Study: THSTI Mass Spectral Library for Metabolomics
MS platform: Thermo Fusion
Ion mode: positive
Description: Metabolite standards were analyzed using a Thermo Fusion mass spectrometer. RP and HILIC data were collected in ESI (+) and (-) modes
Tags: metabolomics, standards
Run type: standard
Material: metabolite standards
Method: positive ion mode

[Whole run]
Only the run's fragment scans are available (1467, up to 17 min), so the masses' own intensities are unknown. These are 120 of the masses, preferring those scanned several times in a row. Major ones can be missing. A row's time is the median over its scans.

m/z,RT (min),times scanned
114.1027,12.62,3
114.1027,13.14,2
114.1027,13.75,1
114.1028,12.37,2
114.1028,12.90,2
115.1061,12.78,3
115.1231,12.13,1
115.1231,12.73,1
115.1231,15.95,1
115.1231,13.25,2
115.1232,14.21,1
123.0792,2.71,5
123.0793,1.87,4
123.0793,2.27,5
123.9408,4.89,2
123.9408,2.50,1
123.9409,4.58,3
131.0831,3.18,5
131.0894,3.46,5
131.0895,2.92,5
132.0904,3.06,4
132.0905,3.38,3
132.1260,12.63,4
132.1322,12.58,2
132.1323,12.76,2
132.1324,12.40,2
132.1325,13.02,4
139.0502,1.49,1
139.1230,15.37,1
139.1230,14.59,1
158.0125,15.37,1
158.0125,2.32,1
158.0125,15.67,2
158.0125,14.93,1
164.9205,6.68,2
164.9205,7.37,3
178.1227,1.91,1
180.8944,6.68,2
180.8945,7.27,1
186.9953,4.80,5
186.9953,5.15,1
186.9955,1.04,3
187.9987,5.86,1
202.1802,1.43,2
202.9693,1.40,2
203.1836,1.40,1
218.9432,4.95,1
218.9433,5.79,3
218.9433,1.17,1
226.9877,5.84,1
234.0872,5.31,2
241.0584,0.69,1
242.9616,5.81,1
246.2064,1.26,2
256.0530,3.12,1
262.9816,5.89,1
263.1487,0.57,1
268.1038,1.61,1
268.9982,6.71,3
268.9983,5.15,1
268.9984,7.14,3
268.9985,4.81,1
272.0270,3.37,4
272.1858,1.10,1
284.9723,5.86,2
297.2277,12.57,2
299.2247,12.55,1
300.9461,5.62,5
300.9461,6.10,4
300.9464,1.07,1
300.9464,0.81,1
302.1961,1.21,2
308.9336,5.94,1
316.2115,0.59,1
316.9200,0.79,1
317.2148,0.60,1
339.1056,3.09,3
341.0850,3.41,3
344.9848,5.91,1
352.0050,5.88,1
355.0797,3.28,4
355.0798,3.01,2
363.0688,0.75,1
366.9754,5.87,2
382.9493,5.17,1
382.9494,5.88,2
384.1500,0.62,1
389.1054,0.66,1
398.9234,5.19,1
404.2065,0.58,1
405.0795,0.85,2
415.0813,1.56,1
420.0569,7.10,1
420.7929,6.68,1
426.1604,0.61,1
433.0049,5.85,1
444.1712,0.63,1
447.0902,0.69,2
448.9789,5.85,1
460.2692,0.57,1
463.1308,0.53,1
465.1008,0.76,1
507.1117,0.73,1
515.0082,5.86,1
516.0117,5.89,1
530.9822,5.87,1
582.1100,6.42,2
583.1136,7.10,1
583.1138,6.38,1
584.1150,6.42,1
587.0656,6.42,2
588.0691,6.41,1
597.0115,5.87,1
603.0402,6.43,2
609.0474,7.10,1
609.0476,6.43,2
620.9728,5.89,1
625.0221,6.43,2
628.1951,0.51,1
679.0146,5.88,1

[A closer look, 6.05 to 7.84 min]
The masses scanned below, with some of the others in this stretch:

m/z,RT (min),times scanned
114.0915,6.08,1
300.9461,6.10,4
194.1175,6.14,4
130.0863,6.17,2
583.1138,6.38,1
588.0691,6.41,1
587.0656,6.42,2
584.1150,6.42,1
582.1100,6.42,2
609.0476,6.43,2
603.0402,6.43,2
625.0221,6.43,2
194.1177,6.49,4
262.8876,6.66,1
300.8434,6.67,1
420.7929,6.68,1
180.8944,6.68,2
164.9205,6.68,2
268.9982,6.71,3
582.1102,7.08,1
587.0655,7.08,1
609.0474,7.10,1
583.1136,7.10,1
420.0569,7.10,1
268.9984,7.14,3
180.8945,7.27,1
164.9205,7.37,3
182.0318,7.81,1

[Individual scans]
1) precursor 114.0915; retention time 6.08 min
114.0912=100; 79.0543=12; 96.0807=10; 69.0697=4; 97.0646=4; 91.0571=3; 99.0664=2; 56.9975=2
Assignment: The ion is C6H12NO+. Estimated probability 1.00.
Peak formulas, by exact mass: 114.0912: C6H12NO+ precursor; 97.0646: C6H9O+; 96.0807: C6H10N+; 79.0543: C6H7+; 69.0697: C5H9+

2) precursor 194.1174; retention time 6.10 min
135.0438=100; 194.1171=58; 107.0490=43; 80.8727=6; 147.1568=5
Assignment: The ion is C11H16NO2+. Estimated probability 1.00.
Peak formulas, by exact mass: 194.1171: C11H16NO2+ precursor; 135.0438: C8H7O2+; 107.0490: C7H7O+

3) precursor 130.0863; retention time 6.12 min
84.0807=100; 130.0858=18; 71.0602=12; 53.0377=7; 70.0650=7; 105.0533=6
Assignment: Ion C6H12NO2+, likely [M+H]+ of C6H11NO2; structure open. Estimated probability 0.92. Class: Carboxylic acids and derivatives.
Peak formulas, by exact mass: 130.0858: C6H12NO2+ precursor; 84.0807: C5H10N+; 70.0650: C4H8N+; 53.0377: C4H5+

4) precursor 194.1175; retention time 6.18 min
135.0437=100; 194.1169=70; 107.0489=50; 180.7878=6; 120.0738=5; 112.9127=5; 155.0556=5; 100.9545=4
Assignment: The ion is C11H16NO2+. Estimated probability 0.99.
Peak formulas, by exact mass: 194.1169: C11H16NO2+ precursor; 135.0437: C8H7O2+; 107.0489: C7H7O+

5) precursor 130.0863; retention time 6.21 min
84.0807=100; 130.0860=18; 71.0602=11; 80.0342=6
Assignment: Ion C6H12NO2+, likely [M+H]+ of C6H11NO2; structure open. Estimated probability 0.97. Class: Carboxylic acids and derivatives.
Chance of each structure for C6H11NO2 [M+H]+: 14% cycloleucine, NC1(C(=O)O)CCCC1; 3% Pipecolic acid, O=C(O)C1CCCCN1; 83% other
Peak formulas, by exact mass: 130.0860: C6H12NO2+ precursor; 84.0807: C5H10N+

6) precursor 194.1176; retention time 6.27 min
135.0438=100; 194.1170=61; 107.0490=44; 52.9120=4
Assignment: The ion is C11H16NO2+. Estimated probability 0.99.
Peak formulas, by exact mass: 194.1170: C11H16NO2+ precursor; 135.0438: C8H7O2+; 107.0490: C7H7O+

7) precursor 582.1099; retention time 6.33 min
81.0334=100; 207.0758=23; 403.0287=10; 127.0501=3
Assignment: dTDP-D-glucose, Cc1cn(C2CC(O)C(COP(=O)(O)OP(=O)(O)OC3OC(CO)C(O)C(O)C3O)O2)c(=O)[nH]c1=O or a close isomer (C16H26N2O16P2, [M+NH4]+). Estimated probability 0.93. Class: Pyrimidine nucleotides.
Chance of each structure for C16H26N2O16P2 [M+NH4]+: 31% dTDP-D-glucose, Cc1cn(C2CC(O)C(COP(=O)(O)OP(=O)(O)OC3OC(CO)C(O)C(O)C3O)O2)c(=O)[nH]c1=O; 4% Cc1cn(C2CC(O)C(COP(=O)(OC3OC(CO)C(O)C(O)C3O)OP(=O)(O)O)O2)c(=O)[nH]c1=O; 65% other
Peak formulas, by exact mass: 207.0758: C10H11N2O3+; 81.0334: C5H5O+

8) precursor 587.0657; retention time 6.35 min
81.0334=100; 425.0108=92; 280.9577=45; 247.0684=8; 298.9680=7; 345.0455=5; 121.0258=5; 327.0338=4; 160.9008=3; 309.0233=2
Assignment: Comes out with scan 7, and the two masses fit one molecule, C16H26N2O16P2, as [M+NH4]+ there and [M+Na]+ here. Tentatively dTDP-D-glucose, Cc1cn(C2CC(O)C(COP(=O)(O)OP(=O)(O)OC3OC(CO)C(O)C(O)C3O)O2)c(=O)[nH]c1=O or a related isomer (C16H26N2O16P2, [M+Na]+). Estimated probability 0.51.
Peak formulas, by exact mass: 121.0258: C5H6NaO2+; 81.0334: C5H5O+

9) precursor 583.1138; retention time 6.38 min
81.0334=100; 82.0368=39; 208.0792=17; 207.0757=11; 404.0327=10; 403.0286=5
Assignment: Likely dTDP-D-glucose, Cc1cn(C2CC(O)C(COP(=O)(O)OP(=O)(O)OC3OC(CO)C(O)C(O)C3O)O2)c(=O)[nH]c1=O or a close isomer (C16H26N2O16P2, [M+NH4]+). The selected precursor is its M+1 isotope peak. Estimated probability 0.82.

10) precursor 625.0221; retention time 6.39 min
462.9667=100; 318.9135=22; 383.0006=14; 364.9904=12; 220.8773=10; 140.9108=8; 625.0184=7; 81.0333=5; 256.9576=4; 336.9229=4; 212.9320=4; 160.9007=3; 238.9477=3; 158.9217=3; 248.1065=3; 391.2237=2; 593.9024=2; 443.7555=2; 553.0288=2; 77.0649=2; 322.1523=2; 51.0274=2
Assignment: Reads as inorganic or metal-containing ion. Estimated probability 0.80.

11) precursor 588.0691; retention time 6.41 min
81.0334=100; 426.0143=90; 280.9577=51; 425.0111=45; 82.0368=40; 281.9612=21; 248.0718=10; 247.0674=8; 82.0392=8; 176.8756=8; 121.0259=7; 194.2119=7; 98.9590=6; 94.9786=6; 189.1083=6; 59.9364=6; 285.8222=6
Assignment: The ion is C16H26N2NaO16P2+. The selected precursor is its M+1 isotope peak.

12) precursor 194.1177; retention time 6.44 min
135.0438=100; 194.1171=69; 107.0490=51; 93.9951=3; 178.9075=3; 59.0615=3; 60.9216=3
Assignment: The ion is C11H16NO2+. Estimated probability 0.99.
Peak formulas, by exact mass: 194.1171: C11H16NO2+ precursor; 135.0438: C8H7O2+; 107.0490: C7H7O+

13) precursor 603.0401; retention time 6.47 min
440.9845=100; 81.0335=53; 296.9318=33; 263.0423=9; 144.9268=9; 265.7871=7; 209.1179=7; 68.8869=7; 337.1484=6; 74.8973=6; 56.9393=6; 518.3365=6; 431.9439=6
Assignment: Appears at about the same time as scan 7, and the two masses fit one molecule, C16H26N2O16P2, as [M+NH4]+ there and [M+K]+ here. That would make the ion C16H26KN2O16P2+.

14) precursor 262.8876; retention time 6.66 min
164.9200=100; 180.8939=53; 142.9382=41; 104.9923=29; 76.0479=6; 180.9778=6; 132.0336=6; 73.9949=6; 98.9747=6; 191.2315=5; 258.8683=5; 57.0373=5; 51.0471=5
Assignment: Reads as inorganic or metal-containing ion. Estimated probability 0.80.

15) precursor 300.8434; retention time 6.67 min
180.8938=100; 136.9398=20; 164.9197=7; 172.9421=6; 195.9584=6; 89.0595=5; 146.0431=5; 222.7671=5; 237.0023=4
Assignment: Reads as inorganic or metal-containing ion. Estimated probability 0.65.

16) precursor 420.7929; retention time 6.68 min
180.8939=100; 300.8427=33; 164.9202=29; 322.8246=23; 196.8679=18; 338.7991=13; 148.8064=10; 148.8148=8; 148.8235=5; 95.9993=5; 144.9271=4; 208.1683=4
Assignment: Reads as inorganic or metal-containing ion. Estimated probability 0.65.

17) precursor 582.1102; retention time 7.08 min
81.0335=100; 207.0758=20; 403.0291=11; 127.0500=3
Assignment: dTDP-D-glucose, Cc1cn(C2CC(O)C(COP(=O)(O)OP(=O)(O)OC3OC(CO)C(O)C(O)C3O)O2)c(=O)[nH]c1=O or a close isomer (C16H26N2O16P2, [M+NH4]+). Estimated probability 0.93. Class: Pyrimidine nucleotides.
Chance of each structure for C16H26N2O16P2 [M+NH4]+: 23% dTDP-D-glucose, Cc1cn(C2CC(O)C(COP(=O)(O)OP(=O)(O)OC3OC(CO)C(O)C(O)C3O)O2)c(=O)[nH]c1=O; 4% Cc1cn(C2CC(O)C(COP(=O)(OC3OC(CO)C(O)C(O)C3O)OP(=O)(O)O)O2)c(=O)[nH]c1=O; 73% other
Peak formulas, by exact mass: 403.0291: C10H17N2O11P2+; 207.0758: C10H11N2O3+; 81.0335: C5H5O+

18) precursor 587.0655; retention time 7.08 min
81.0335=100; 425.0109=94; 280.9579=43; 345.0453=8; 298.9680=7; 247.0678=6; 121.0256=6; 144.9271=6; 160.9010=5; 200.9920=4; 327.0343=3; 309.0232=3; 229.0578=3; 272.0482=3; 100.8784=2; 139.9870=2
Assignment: Comes out with scan 17, and together they fit one molecule, C16H26N2O16P2, as [M+NH4]+ there and [M+Na]+ here. dTDP-D-glucose, Cc1cn(C2CC(O)C(COP(=O)(O)OP(=O)(O)OC3OC(CO)C(O)C(O)C3O)O2)c(=O)[nH]c1=O or a close isomer (C16H26N2O16P2, [M+Na]+). Estimated probability 0.92.
Chance of each structure for C16H26N2O16P2 [M+Na]+: 38% dTDP-D-glucose, Cc1cn(C2CC(O)C(COP(=O)(O)OP(=O)(O)OC3OC(CO)C(O)C(O)C3O)O2)c(=O)[nH]c1=O; 7% Cc1cn(C2CC(O)C(COP(=O)(OC3OC(CO)C(O)C(O)C3O)OP(=O)(O)O)O2)c(=O)[nH]c1=O; 4% Cc1cn(C2CC(O)C(COP(=O)(OC(C=O)C(O)C(O)C(O)CO)OP(=O)(O)O)O2)c(=O)[nH]c1=O; 51% other
Peak formulas, by exact mass: 121.0256: C5H6NaO2+; 81.0335: C5H5O+

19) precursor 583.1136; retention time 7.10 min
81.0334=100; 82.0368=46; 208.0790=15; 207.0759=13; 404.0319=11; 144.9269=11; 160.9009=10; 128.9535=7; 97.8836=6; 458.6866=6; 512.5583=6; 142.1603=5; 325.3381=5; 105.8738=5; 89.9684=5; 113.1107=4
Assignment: Likely dTDP-D-glucose, Cc1cn(C2CC(O)C(COP(=O)(O)OP(=O)(O)OC3OC(CO)C(O)C(O)C3O)O2)c(=O)[nH]c1=O or a close isomer (C16H26N2O16P2, [M+NH4]+). The selected precursor is its M+1 isotope peak. Estimated probability 0.82.

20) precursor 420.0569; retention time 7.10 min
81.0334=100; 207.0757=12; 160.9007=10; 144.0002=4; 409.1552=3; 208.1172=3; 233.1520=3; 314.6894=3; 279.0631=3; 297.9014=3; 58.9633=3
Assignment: [M+NH4]+ of C10H16N2O11P2; best candidate, uncertain: TDP, Cc1cn(C2CC(O)C(COP(=O)(O)OP(=O)(O)O)O2)c(=O)[nH]c1=O. Estimated probability 0.69.
Chance of each structure for C10H16N2O11P2 [M+NH4]+: 69% TDP, Cc1cn(C2CC(O)C(COP(=O)(O)OP(=O)(O)O)O2)c(=O)[nH]c1=O; 9% Thymidine-3',5'-diphosphate, Cc1cn(C2CC(OP(=O)(O)O)C(COP(=O)(O)O)O2)c(=O)[nH]c1=O; 22% other
Peak formulas, by exact mass: 207.0757: C10H11N2O3+; 81.0334: C5H5O+

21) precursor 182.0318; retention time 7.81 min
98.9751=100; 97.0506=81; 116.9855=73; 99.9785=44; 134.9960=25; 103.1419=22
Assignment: Reads as inorganic or metal-containing ion. Estimated probability 0.80.

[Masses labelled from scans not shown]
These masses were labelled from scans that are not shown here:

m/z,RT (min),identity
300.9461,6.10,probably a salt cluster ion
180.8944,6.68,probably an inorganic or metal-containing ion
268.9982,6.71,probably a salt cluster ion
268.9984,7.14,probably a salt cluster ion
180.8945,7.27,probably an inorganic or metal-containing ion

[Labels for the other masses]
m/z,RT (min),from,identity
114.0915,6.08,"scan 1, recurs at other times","C6H12NO+ (perhaps background, or a peak's tail)"
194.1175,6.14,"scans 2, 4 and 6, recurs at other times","C11H16NO2+ (perhaps background, or a peak's tail)"
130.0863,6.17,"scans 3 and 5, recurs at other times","probably C6H11NO2 [M+H]+ (perhaps background, or a peak's tail)"
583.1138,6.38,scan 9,perhaps an isotope peak of C16H30N3O16P2+
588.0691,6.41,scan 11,perhaps an isotope peak of C16H26N2NaO16P2+
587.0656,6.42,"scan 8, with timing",probably [M+Na]+ of the molecule that gives 582.1100 (dTDP-D-glucose or an isomer)
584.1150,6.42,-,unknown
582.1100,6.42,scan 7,"dTDP-D-glucose or an isomer, C16H26N2O16P2 [M+NH4]+"
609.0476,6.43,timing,probably [M+2Na-H]+ of the molecule that gives 582.1100 (dTDP-D-glucose or an isomer)
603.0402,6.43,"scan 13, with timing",probably [M+K]+ of the molecule that gives 582.1100 (dTDP-D-glucose or an isomer)
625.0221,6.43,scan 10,probably an inorganic or metal-containing ion
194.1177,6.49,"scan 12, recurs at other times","C11H16NO2+ (perhaps background, or a peak's tail)"
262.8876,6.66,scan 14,probably an inorganic or metal-containing ion
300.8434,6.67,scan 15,probably an inorganic or metal-containing ion
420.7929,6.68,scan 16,probably an inorganic or metal-containing ion
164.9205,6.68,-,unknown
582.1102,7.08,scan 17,"dTDP-D-glucose or an isomer, C16H26N2O16P2 [M+NH4]+"
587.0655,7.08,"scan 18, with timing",probably [M+Na]+ of the molecule that gives 582.1102 (dTDP-D-glucose or an isomer)
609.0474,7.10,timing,probably [M+2Na-H]+ of the molecule that gives 582.1102 (dTDP-D-glucose or an isomer)
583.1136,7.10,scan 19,perhaps an isotope peak of C16H30N3O16P2+
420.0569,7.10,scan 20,"tentatively TDP, C10H16N2O11P2 [M+NH4]+"
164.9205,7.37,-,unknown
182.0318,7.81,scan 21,probably an inorganic or metal-containing ion

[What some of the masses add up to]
- At 6.42 min, 4 masses probably come from one molecule, dTDP-D-glucose or an isomer (C16H26N2O16P2): 582.1100 [M+NH4]+, 587.0656 [M+Na]+, 603.0402 [M+K]+ and 609.0476 [M+2Na-H]+.
- At 7.08 min, 3 masses probably come from one molecule, dTDP-D-glucose or an isomer (C16H26N2O16P2): 582.1102 [M+NH4]+, 587.0655 [M+Na]+ and 609.0474 [M+2Na-H]+.